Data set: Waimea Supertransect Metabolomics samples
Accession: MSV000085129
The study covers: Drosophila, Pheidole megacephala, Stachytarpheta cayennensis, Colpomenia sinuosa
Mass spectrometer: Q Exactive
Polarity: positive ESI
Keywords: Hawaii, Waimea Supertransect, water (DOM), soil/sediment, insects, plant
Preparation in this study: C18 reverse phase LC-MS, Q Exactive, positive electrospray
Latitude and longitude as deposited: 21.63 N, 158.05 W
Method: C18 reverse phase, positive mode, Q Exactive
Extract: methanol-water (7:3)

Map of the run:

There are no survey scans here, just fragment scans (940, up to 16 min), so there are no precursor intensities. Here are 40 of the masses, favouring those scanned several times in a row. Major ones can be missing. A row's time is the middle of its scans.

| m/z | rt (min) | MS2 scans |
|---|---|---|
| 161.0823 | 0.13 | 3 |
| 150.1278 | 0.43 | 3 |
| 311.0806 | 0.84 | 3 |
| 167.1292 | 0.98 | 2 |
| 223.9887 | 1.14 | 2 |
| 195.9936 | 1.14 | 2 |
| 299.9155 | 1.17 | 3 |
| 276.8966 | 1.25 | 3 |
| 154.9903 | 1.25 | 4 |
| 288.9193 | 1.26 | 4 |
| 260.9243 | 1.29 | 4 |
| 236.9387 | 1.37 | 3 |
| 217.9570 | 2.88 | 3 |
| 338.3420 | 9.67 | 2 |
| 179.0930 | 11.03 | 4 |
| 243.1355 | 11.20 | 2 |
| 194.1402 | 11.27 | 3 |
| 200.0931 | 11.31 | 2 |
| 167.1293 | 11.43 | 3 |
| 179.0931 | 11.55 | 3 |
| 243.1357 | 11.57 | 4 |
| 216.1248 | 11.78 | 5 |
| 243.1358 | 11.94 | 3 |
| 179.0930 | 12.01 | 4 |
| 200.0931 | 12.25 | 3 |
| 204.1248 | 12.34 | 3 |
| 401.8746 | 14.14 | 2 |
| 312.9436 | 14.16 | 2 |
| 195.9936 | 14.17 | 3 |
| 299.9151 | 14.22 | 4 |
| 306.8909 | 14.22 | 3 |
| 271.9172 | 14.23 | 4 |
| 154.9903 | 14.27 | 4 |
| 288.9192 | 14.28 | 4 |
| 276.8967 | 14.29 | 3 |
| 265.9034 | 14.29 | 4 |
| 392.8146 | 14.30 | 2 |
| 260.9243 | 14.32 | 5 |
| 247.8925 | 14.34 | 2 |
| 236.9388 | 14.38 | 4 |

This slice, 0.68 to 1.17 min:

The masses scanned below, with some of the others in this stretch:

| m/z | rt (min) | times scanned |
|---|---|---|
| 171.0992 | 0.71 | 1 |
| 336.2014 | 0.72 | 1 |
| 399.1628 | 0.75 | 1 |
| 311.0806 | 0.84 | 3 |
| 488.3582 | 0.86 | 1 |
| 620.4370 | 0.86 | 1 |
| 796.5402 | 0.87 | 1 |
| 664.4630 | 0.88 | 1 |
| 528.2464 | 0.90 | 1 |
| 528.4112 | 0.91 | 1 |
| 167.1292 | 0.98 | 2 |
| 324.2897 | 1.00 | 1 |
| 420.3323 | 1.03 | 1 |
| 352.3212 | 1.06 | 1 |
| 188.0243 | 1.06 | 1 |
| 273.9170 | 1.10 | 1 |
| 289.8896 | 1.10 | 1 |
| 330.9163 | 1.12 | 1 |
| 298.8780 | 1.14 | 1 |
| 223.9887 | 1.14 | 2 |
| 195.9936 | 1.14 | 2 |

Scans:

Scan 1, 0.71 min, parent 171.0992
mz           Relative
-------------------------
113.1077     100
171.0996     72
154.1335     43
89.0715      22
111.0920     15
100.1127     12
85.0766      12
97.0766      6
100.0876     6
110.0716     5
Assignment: Low-mass fragments fit 113.1077 C6H13N2+, 111.0920 C6H11N2+, 110.0716 C5H8N3+, 100.0876 C4H10N3+, 97.0766 C5H9N2+.

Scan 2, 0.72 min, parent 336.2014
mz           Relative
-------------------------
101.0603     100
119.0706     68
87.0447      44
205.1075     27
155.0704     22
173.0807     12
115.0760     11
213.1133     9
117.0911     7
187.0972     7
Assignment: Ranked ion formulas (unconfirmed): C15H30NO7+ 0.79. Under C15H30NO7+: fragment formulas: 205.1075 C9H17O5+, 187.0972 C9H15O4+, 173.0807 C8H13O4+, 155.0704 C8H11O3+, 119.0706 C5H11O3+, 117.0911 C6H13O2+, 115.0760 C6H11O2+, 101.0603 C5H9O2+, 87.0447 C4H7O2+.

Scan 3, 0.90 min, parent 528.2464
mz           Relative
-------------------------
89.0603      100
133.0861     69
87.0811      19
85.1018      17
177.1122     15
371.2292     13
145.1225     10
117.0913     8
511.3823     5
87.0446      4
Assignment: Low-mass fragments fit 117.0913 C6H13O2+, 89.0603 C4H9O2+, 87.0811 C5H11O+, 85.1018 C6H13+.

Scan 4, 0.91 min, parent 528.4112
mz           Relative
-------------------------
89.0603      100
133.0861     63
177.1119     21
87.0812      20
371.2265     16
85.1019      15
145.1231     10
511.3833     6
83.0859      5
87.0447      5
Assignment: Tentatively CCCCCCCCCCOCCOCCOCCOCCOCCOCCOCCOCCO or a related isomer (C26H54O9, [M+NH4]+). Likely class: Organooxygen compounds.
Ranked candidates for C26H54O9 [M+NH4]+:
- CCCCCCCCCCOCCOCCOCCOCCOCCOCCOCCOCCO, p=0.39
- something else, p=0.61
Fragment ions:
- 83.0859 C6H11+
- 85.1019 C6H13+
- 87.0447 C4H7O2+
- 87.0812 C5H11O+
- 89.0603 C4H9O2+
- 133.0861 C6H13O3+
- 145.1231 C8H17O2+

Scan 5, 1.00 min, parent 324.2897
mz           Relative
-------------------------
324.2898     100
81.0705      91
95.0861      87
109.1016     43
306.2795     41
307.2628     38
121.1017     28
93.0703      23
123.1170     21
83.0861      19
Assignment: Ion C20H38NO2+, likely [M+H]+ of C20H37NO2; structure open.
Fragment ions:
- 81.0705 C6H9+
- 83.0861 C6H11+
- 93.0703 C7H9+
- 95.0861 C7H11+
- 109.1016 C8H13+
- 121.1017 C9H13+
- 123.1170 C9H15+
- 306.2795 C20H36NO+ loss of H2O
- 324.2898 C20H38NO2+ (precursor)

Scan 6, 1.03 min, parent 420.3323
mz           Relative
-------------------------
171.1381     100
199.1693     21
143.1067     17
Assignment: Tentative composition C22H46NO6+.
Ranked candidates for C22H42O6 [M+NH4]+:
- Triethylene glycol bis(2-ethylhexanoate), CCCCC(CC)C(=O)OCCOCCOCCOC(=O)C(CC)CCCC, p=0.20
- something else, p=0.80
Fragment ions:
- 143.1067 C8H15O2+
- 171.1381 C10H19O2+
- 199.1693 C12H23O2+

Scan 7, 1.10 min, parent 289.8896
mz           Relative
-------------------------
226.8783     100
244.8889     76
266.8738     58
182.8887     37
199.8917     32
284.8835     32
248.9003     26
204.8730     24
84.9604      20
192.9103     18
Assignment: Likely inorganic or metal-containing ion.

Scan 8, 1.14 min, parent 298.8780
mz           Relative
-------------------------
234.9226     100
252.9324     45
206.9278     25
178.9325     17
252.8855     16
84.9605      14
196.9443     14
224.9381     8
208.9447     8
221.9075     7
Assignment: Likely inorganic or metal-containing ion.

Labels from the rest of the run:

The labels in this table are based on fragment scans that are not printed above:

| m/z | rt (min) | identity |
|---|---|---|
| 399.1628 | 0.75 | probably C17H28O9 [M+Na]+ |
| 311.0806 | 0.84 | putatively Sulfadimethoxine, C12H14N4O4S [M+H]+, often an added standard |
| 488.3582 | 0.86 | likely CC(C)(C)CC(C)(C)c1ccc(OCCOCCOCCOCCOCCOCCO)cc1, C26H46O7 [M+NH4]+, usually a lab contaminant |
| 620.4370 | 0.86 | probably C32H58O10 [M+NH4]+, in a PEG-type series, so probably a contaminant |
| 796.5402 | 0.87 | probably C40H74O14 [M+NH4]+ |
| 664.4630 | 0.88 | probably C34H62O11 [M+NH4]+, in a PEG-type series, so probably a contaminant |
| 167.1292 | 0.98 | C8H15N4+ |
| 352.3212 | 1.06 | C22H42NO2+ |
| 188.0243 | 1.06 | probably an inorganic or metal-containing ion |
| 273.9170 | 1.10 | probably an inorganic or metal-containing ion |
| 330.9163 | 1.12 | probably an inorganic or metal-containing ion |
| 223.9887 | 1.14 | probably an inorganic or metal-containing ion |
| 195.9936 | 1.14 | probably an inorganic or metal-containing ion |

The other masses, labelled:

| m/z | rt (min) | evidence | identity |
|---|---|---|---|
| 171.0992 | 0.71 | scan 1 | no label |
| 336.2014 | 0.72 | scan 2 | no label |
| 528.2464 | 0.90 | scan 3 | no label |
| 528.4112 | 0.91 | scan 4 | tentatively CCCCCCCCCCOCCOCCOCCOCCOCCOCCOCCOCCO or an isomer, C26H54O9 [M+NH4]+, usually a lab contaminant |
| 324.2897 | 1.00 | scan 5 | probably C20H37NO2 [M+H]+ |
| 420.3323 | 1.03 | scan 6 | tentatively C22H46NO6+ |
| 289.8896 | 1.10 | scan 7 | probably an inorganic or metal-containing ion |
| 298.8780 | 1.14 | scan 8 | probably an inorganic or metal-containing ion |